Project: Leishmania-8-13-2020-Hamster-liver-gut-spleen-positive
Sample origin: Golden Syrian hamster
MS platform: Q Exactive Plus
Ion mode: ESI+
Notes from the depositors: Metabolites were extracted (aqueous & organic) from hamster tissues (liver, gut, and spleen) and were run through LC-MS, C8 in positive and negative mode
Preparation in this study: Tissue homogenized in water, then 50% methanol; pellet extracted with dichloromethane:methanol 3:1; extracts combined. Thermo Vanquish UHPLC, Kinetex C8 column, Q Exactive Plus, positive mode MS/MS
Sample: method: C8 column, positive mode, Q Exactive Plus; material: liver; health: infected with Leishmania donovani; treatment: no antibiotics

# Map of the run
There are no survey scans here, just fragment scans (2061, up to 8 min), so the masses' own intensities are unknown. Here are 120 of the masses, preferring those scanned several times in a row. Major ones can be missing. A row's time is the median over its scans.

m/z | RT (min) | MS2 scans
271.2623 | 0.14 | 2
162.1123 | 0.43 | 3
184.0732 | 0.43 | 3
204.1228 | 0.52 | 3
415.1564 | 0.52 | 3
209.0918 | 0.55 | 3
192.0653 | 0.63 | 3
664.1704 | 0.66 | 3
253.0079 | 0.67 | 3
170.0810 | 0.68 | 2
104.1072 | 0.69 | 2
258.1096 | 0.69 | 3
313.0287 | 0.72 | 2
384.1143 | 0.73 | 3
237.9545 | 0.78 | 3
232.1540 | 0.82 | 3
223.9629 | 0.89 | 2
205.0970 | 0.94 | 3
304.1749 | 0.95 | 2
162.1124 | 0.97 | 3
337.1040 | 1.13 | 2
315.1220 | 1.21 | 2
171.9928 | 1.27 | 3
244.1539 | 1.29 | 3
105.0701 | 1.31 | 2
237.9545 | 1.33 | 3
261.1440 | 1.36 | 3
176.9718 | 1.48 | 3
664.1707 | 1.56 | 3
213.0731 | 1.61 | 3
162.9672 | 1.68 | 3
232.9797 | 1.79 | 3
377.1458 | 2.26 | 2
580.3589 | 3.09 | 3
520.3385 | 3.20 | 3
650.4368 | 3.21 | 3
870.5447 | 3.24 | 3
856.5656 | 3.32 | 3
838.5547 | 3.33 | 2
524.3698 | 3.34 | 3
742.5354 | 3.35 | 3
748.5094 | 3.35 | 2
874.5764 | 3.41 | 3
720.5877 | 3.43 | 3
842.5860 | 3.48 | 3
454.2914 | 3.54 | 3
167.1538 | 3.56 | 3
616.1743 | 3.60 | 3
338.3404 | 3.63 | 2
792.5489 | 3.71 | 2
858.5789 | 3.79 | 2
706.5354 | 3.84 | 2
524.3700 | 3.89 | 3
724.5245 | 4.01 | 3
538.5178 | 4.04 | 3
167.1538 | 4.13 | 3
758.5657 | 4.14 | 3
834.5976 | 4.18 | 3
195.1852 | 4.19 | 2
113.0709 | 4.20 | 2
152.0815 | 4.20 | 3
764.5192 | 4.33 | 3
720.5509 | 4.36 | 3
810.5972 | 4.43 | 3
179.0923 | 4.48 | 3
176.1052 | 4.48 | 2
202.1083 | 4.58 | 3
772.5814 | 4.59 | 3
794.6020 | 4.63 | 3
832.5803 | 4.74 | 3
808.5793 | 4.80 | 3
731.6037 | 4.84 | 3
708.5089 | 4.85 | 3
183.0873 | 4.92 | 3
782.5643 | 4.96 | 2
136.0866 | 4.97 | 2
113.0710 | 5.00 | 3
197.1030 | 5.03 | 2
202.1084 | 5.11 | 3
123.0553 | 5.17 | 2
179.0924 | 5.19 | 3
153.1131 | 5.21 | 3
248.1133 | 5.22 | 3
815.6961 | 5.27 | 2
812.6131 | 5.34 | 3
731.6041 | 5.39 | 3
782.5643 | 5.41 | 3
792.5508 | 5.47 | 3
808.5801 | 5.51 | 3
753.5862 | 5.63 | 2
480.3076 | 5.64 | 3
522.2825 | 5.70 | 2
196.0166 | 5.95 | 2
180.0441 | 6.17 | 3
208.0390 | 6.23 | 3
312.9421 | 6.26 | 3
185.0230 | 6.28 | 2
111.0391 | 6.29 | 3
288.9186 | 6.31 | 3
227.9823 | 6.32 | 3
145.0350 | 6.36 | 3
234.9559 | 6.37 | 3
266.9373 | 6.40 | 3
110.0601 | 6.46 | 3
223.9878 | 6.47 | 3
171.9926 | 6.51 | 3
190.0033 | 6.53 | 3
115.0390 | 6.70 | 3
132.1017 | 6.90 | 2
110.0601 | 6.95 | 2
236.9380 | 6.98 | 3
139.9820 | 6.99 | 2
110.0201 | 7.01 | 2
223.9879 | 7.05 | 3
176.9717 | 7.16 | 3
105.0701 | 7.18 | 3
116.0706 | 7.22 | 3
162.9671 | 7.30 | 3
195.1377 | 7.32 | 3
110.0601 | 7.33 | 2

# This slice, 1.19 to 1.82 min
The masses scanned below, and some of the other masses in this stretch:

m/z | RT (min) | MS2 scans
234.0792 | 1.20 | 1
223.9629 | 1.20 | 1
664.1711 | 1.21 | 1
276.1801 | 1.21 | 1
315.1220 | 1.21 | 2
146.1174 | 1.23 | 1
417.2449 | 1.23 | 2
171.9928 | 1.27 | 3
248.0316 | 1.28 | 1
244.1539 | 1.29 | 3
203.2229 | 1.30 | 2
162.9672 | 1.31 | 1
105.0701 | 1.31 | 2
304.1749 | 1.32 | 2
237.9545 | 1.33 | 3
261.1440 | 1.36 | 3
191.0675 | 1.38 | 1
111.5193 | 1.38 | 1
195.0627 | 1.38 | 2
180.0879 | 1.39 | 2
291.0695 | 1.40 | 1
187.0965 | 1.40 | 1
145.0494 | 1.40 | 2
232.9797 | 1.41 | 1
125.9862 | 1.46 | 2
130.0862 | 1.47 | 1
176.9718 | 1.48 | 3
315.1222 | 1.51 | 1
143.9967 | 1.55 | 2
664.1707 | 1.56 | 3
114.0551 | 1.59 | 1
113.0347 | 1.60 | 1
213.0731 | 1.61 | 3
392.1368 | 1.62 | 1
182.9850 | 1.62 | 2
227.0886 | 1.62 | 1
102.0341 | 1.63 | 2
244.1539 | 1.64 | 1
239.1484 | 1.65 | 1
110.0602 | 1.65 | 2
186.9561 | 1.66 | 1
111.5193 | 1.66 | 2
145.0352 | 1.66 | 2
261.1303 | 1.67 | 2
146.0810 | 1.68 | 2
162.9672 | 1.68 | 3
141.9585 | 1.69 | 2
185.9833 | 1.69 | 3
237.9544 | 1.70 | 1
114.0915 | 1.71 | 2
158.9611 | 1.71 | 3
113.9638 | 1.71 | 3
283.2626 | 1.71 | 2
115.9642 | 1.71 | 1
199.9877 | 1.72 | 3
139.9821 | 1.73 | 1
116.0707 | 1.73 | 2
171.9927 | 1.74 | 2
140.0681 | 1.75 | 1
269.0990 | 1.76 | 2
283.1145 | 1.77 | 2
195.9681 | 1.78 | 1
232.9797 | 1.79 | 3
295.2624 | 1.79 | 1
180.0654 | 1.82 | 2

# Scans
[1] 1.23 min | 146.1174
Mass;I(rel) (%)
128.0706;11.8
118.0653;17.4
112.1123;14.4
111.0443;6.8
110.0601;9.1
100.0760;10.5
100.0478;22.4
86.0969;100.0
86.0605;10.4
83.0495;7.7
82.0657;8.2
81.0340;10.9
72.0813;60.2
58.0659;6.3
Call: The ion is C7H16NO2+.
Peaks:
- 100.0760 = C5H10NO+ (C2H6O lost)
- 86.0969 = C5H12N+ (C2H4O2 lost)
- 86.0605 = C4H8NO+ (C3H8O lost)
- 83.0495 = C5H7O+
- 82.0657 = C5H8N+
- 72.0813 = C4H10N+ (C3H6O2 lost)
- 58.0659 = C3H8N+ (C4H8O2 lost)

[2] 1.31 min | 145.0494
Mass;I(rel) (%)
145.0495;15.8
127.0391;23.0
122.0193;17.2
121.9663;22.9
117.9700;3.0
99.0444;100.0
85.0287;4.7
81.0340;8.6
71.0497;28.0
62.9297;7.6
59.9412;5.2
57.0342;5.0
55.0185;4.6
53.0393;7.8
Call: The ion is C6H9O4+.
Peaks:
- 145.0495 = precursor
- 127.0391 = C6H7O3+ (H2O lost)
- 99.0444 = C5H7O2+ (CH2O2 lost)
- 85.0287 = C4H5O2+ (C2H4O2 lost)
- 81.0340 = C5H5O+ (CH2O2 + H2O lost)
- 71.0497 = C4H7O+ (C2H2O3 lost)
- 57.0342 = C3H5O+ (C3H4O3 lost)
- 55.0185 = C3H3O+ (C3H6O3 lost)
- 53.0393 = C4H5+ (C2H4O4 lost)

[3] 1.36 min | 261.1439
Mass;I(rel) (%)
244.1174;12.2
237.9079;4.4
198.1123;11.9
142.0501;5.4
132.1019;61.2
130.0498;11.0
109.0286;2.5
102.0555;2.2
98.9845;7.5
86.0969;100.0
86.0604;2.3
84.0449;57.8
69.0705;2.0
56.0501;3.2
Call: Putatively gamma-Glutamylleucine (C11H20N2O5, [M+H]+): C(C(C)C)C(NC(=O)CCC(N)C(=O)O)C(=O)O No standard was run, so an isomer is possible.
Peaks:
- 244.1174 = C11H18NO5+ (NH3 lost)
- 198.1123 = C10H16NO3+ (CH5NO2 lost)
- 142.0501 = C6H8NO3+
- 132.1019 = C6H14NO2+
- 130.0498 = C5H8NO3+
- 102.0555 = C4H8NO2+
- 86.0969 = C5H12N+
- 86.0604 = C4H8NO+
- 84.0449 = C4H6NO+
- 56.0501 = C3H6N+

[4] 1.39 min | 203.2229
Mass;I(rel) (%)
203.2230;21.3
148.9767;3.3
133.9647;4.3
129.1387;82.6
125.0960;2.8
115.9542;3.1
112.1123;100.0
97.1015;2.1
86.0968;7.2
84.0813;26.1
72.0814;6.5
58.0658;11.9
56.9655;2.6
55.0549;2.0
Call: [M+H]+ of Spermine (C10H26N4); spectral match. NCCCNCCCCNCCCN.
Peaks:
- 203.2230 = precursor
- 129.1387 = C7H17N2+ (*CCCCNCCCN)
- 84.0813 = C5H10N+
- 72.0814 = C4H10N+
- 58.0658 = C3H8N+

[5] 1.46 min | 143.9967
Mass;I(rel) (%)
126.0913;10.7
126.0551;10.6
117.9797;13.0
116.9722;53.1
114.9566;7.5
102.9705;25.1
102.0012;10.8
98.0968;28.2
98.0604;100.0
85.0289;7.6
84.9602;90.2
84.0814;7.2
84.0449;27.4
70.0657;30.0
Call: Reads as calcium adduct ion (CaC4H5N2Na+). A better scan would help confirm this.

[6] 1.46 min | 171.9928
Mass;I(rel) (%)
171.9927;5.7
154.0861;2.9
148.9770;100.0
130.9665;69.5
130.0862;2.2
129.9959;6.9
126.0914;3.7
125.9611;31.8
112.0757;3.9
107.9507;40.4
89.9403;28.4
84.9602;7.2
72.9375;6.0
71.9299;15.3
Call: Likely inorganic or metal-containing ion.

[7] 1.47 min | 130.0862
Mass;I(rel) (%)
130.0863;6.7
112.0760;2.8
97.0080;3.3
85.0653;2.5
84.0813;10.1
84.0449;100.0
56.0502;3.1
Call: The ion is C6H12NO2+.
Peaks:
- 130.0863 = precursor
- 84.0813 = C5H10N+ (CH2O2 lost)
- 84.0449 = C4H6NO+ (C2H6O lost)

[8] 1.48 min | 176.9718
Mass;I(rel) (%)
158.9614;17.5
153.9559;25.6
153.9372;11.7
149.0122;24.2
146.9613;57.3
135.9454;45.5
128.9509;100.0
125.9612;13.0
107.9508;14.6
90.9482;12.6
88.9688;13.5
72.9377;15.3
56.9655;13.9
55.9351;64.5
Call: Likely inorganic or metal-containing ion.

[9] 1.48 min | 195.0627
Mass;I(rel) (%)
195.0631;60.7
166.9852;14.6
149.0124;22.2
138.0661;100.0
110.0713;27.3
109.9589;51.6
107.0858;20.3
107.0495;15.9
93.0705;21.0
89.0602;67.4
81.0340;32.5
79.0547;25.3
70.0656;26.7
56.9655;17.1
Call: By mass alone: 138.0661 C6H8N3O+, 93.0705 C7H9+, 89.0602 C4H9O2+, 81.0340 C5H5O+, 79.0547 C6H7+.

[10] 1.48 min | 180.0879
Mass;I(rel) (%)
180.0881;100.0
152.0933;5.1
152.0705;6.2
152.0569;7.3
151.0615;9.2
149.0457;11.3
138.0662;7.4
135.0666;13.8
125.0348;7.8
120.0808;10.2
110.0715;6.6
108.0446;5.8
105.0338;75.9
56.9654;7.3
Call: The ion is C7H10N5O+. A better scan would help confirm this.

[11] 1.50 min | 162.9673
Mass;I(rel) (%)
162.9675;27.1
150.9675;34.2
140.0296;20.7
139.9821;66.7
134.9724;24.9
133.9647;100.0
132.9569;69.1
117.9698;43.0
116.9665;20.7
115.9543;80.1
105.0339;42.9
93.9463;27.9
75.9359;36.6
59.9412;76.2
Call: Likely inorganic or metal-containing ion.

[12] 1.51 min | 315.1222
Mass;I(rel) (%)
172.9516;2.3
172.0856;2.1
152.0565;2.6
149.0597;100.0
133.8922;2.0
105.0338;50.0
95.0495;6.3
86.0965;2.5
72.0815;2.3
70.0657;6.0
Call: Likely Diethylene glycol dibenzoate, O=C(OCCOCCOC(=O)c1ccccc1)c1ccccc1 (C18H18O5, [M+H]+).
Peaks:
- 149.0597 = C9H9O2+ (*CCOC(=O)c1ccccc1)
- 105.0338 = C7H5O+ benzoyl
- 95.0495 = C6H7O+
Chance of each structure for C18H18O5 [M+H]+:
- 0.87 Diethylene glycol dibenzoate, O=C(OCCOCCOC(=O)c1ccccc1)c1ccccc1
- 0.13 other

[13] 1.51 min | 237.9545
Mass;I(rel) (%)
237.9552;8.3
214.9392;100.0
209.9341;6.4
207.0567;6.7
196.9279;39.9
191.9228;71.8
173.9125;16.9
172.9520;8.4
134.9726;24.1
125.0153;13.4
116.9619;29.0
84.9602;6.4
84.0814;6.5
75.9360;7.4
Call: Likely inorganic or metal-containing ion.

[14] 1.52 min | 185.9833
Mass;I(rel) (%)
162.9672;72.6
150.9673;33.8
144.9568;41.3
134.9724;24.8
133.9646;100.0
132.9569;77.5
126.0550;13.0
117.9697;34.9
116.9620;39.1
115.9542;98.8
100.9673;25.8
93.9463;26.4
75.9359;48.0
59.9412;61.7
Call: Likely inorganic or metal-containing ion.

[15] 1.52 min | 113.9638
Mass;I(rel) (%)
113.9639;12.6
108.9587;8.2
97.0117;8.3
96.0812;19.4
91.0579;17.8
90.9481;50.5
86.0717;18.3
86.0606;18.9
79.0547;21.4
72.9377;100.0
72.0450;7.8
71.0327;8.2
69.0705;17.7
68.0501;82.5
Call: Reads as iron adduct ion (FeC2H4NO+).

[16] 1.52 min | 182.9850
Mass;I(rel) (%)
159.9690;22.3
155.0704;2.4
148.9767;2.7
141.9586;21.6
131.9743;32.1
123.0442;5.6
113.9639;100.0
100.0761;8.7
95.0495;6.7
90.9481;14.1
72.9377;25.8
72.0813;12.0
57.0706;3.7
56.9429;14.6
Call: Likely inorganic or metal-containing ion.

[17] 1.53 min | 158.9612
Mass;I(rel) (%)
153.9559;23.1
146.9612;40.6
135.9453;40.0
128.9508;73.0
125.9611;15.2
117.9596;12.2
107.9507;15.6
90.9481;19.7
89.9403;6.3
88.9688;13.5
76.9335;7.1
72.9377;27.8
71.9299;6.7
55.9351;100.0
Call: Likely inorganic or metal-containing ion.

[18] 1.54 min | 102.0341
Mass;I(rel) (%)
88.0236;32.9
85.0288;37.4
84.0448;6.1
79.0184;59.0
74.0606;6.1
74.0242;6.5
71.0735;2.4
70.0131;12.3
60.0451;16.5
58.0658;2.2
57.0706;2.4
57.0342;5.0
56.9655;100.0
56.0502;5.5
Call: Not annotated.

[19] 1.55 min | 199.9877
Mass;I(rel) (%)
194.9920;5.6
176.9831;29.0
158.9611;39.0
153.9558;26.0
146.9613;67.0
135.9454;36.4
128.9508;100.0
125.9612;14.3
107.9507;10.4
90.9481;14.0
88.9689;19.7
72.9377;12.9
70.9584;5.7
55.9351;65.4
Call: Likely inorganic or metal-containing ion.

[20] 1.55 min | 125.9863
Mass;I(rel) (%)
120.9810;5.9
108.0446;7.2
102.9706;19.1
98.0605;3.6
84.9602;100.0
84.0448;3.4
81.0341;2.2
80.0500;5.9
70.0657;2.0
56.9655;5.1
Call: Reads as calcium adduct ion (CaC3H4NO2+).

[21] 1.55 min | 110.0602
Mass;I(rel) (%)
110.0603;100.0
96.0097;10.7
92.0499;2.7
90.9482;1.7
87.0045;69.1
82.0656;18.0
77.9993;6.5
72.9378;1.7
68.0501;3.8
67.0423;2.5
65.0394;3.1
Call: Tentative composition C6H8NO+.

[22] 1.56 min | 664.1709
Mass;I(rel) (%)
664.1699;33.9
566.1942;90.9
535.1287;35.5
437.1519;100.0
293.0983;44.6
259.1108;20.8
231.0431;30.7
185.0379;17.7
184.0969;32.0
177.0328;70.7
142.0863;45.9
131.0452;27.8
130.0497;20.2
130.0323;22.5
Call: By mass alone: 130.0497 C5H8NO3+.

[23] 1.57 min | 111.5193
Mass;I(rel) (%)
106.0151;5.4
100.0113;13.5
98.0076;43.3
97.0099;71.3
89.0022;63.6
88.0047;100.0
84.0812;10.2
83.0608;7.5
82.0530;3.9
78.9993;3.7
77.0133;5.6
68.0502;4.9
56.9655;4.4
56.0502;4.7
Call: No annotation.

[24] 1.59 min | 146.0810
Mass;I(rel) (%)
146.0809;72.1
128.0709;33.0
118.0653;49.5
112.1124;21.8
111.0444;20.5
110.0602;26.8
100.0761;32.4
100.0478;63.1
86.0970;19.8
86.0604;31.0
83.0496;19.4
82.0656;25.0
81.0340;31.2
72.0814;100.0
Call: Tentative composition C6H12NO3+.
Peaks:
- 146.0809 = precursor
- 128.0709 = C6H10NO2+ (H2O lost)
- 111.0444 = C6H7O2+ (H2O + NH3 lost)
- 110.0602 = C6H8NO+ (2 H2O lost)
- 100.0761 = C5H10NO+ (CH2O2 lost)
- 86.0604 = C4H8NO+ (C2H4O2 lost)
- 83.0496 = C5H7O+ (CH5NO2 lost)
- 82.0656 = C5H8N+ (CH2O2 + H2O lost)
- 81.0340 = C5H5O+
- 72.0814 = C4H10N+ (C2H2O3 lost)

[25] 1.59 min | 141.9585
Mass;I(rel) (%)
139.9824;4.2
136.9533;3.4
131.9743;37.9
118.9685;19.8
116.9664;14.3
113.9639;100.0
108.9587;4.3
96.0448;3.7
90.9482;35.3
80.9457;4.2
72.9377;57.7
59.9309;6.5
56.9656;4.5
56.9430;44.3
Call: Likely inorganic or metal-containing ion.

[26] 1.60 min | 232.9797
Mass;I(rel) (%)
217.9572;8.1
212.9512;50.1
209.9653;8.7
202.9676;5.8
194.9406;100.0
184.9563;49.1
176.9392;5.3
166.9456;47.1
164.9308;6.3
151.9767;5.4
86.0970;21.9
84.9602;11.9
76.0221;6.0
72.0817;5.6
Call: Likely inorganic or metal-containing ion.

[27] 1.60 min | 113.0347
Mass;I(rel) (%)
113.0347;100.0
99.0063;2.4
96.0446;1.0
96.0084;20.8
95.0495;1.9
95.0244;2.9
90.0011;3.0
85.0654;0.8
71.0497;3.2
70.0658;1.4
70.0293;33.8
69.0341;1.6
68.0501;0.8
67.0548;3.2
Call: Likely Uracil, O=c1cc[nH]c(=O)[nH]1 (C4H4N2O2, [M+H]+). Class: Diazines.
Peaks:
- 113.0347 = precursor
- 96.0084 = C4H2NO2+ (NH3 lost)
- 95.0244 = C4H3N2O+ (H2O lost)
- 70.0293 = C3H4NO+ (HNCO lost)
Chance of each structure for C4H4N2O2 [M+H]+:
- 0.80 Uracil, O=c1cc[nH]c(=O)[nH]1
- 0.20 other

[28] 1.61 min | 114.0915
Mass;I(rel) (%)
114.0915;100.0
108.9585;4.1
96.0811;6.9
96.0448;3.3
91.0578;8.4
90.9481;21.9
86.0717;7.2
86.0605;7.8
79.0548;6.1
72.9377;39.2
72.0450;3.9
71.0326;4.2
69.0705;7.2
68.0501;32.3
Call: Ion C6H12NO+, likely [M+H]+ of C6H11NO; structure open.

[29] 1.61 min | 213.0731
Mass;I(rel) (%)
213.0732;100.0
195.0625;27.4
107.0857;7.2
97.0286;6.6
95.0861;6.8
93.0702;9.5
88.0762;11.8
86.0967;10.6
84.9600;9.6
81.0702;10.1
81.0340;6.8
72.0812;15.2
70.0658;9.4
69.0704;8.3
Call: Formula candidates: C6H17N2O2S2+ 0.34. Mass differences fit H2O to 195.0625. By mass alone: 81.0702 C6H9+, 69.0704 C5H9+.

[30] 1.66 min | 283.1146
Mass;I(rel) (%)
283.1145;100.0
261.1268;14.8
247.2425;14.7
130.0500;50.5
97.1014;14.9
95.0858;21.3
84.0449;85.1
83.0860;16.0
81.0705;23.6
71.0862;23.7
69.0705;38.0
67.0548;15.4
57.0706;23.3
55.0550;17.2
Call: Tentative composition C12H20NaO6+. This spectrum alone may not be enough to confirm it.
Peaks:
- 283.1145 = precursor
- 97.1014 = C7H13+
- 95.0858 = C7H11+
- 83.0860 = C6H11+
- 81.0705 = C6H9+
- 71.0862 = C5H11+
- 69.0705 = C5H9+
- 67.0548 = C5H7+
- 57.0706 = C4H9+
- 55.0550 = C4H7+

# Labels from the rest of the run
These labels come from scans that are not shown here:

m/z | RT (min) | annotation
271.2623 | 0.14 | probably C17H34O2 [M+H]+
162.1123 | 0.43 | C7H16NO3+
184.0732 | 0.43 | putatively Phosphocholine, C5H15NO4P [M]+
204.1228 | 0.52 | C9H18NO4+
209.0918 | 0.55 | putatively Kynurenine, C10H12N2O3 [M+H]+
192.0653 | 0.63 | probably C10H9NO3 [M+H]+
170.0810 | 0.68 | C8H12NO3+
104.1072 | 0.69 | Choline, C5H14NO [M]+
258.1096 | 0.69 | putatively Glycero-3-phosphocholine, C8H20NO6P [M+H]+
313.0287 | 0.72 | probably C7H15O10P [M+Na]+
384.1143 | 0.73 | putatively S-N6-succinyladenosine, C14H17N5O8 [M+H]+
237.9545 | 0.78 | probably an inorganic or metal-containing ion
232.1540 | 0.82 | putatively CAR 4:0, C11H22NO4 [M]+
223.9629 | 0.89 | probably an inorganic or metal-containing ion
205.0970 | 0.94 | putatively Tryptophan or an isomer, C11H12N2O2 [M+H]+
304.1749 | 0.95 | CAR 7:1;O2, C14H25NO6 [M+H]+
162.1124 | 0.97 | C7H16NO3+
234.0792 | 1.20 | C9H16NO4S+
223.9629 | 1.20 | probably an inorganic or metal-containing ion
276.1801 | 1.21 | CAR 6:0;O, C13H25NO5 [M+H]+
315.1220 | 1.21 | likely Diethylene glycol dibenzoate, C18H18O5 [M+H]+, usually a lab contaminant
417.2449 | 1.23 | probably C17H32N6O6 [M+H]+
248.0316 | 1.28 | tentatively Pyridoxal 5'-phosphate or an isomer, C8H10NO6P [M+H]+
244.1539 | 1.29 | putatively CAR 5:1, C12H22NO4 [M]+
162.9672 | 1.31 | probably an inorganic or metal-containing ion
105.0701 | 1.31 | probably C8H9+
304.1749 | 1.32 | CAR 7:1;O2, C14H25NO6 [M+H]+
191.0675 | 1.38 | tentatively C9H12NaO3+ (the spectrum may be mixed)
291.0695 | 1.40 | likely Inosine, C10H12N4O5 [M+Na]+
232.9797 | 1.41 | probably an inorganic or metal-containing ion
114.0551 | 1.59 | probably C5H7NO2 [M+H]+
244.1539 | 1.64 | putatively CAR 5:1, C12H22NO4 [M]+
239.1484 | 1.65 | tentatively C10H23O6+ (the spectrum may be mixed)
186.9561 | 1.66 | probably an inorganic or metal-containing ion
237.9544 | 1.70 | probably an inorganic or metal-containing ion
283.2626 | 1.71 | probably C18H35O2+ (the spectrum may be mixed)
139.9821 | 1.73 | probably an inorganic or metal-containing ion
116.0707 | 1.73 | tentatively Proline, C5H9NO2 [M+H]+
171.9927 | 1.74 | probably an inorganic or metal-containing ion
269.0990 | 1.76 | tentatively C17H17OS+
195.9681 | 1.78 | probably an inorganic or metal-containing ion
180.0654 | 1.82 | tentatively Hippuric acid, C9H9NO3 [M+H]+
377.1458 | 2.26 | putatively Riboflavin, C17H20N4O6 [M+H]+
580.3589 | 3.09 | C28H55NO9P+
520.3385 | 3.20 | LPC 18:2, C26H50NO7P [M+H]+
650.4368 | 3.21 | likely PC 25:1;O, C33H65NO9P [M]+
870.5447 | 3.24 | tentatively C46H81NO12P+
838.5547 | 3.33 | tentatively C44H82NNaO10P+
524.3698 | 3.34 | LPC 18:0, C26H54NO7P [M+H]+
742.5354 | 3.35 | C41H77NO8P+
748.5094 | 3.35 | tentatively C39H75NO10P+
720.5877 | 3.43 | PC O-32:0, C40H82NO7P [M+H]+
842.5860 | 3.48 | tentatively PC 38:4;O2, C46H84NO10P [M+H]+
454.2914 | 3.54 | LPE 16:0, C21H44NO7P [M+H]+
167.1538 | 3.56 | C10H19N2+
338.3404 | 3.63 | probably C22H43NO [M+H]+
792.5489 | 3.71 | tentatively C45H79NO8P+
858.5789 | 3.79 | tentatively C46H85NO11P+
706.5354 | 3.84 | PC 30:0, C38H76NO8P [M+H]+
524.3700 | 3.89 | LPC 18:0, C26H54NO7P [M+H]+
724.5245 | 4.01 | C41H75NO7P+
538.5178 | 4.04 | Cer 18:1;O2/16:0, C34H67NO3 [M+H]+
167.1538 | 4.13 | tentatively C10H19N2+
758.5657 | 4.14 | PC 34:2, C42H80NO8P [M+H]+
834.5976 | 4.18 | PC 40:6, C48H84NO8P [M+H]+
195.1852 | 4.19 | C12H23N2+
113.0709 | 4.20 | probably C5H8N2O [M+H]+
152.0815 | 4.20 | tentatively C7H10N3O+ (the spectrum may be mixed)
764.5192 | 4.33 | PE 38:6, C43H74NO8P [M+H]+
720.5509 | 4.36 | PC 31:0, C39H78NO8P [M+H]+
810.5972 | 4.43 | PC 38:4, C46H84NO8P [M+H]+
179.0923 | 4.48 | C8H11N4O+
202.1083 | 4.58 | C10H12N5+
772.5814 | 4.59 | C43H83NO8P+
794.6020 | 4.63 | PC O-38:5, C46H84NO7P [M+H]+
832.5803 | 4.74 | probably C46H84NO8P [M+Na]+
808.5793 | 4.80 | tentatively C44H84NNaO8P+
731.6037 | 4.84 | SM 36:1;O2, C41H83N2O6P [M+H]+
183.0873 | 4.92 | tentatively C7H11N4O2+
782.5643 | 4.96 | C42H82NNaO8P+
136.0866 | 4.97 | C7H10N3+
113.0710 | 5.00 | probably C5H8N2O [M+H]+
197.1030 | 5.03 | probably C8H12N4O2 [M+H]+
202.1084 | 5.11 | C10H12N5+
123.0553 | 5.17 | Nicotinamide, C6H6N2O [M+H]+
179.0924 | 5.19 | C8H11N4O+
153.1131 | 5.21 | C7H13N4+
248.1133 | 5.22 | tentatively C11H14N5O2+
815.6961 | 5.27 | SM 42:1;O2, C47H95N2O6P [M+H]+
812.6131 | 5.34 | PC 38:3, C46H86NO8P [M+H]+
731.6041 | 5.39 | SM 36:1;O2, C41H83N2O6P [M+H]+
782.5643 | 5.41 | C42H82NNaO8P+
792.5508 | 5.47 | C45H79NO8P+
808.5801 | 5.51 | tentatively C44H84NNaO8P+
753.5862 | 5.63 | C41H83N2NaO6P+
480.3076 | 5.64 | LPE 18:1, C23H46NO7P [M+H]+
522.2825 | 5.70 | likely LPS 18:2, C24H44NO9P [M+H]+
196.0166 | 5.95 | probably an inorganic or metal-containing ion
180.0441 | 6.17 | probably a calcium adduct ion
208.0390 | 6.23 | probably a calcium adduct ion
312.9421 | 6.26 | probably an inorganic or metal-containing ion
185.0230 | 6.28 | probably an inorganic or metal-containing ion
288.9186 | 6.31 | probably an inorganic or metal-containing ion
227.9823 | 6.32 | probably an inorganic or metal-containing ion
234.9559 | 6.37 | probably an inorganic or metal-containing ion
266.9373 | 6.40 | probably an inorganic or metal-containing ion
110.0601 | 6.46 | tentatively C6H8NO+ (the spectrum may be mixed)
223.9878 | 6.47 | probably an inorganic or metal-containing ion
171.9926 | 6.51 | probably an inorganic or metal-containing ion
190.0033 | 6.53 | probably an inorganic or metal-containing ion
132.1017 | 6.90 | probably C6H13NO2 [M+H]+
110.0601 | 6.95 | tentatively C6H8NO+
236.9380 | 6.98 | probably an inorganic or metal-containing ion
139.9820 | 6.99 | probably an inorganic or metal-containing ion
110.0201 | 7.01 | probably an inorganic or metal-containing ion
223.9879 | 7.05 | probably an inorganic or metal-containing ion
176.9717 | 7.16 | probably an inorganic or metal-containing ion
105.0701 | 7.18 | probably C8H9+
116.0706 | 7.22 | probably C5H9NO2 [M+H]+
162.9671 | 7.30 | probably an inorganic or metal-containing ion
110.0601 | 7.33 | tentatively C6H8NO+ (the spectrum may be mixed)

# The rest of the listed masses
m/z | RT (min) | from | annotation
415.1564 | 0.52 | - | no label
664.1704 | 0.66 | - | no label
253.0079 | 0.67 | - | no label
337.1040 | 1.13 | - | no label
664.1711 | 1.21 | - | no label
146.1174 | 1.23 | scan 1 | C7H16NO2+
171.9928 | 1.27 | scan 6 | probably an inorganic or metal-containing ion
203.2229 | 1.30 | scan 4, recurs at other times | putatively Spermine, C10H26N4 [M+H]+ (perhaps background, or a peak's tail)
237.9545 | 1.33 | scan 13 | probably an inorganic or metal-containing ion
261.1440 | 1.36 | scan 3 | putatively gamma-Glutamylleucine or an isomer, C11H20N2O5 [M+H]+
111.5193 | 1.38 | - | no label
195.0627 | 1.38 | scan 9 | no label
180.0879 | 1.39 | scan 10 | probably C7H10N5O+
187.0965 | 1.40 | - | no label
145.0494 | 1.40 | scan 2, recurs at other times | C6H9O4+ (perhaps background, or a peak's tail)
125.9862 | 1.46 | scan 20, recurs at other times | probably a calcium adduct ion (perhaps background, or a peak's tail)
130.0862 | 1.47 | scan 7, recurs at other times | C6H12NO2+ (perhaps background, or a peak's tail)
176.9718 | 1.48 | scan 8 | probably an inorganic or metal-containing ion
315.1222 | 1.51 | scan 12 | likely Diethylene glycol dibenzoate, C18H18O5 [M+H]+, usually a lab contaminant
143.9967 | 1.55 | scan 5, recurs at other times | probably a calcium adduct ion (perhaps background, or a peak's tail)
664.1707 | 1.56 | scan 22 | no label
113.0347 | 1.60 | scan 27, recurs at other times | likely Uracil, C4H4N2O2 [M+H]+ (perhaps background, or a peak's tail)
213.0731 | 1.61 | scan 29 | no label
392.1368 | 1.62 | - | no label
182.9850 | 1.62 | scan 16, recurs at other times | probably an inorganic or metal-containing ion (perhaps background, or a peak's tail)
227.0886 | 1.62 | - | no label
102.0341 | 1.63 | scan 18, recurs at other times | no label (perhaps background, or a peak's tail)
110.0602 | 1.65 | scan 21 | tentatively C6H8NO+
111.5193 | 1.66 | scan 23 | no label
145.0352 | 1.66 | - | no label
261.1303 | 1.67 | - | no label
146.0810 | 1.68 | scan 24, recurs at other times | tentatively C6H12NO3+ (perhaps background, or a peak's tail)
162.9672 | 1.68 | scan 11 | probably an inorganic or metal-containing ion
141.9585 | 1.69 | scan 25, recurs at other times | probably an inorganic or metal-containing ion (perhaps background, or a peak's tail)
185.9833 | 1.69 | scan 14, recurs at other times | probably an inorganic or metal-containing ion (perhaps background, or a peak's tail)
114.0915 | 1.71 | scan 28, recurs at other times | probably C6H11NO [M+H]+ (perhaps background, or a peak's tail)
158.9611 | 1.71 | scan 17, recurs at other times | probably an inorganic or metal-containing ion (perhaps background, or a peak's tail)
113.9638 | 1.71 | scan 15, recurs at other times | probably an iron adduct ion (perhaps background, or a peak's tail)
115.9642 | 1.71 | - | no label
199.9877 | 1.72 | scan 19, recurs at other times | probably an inorganic or metal-containing ion (perhaps background, or a peak's tail)
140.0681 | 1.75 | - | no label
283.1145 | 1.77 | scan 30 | tentatively C12H20NaO6+
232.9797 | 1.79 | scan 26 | probably an inorganic or metal-containing ion
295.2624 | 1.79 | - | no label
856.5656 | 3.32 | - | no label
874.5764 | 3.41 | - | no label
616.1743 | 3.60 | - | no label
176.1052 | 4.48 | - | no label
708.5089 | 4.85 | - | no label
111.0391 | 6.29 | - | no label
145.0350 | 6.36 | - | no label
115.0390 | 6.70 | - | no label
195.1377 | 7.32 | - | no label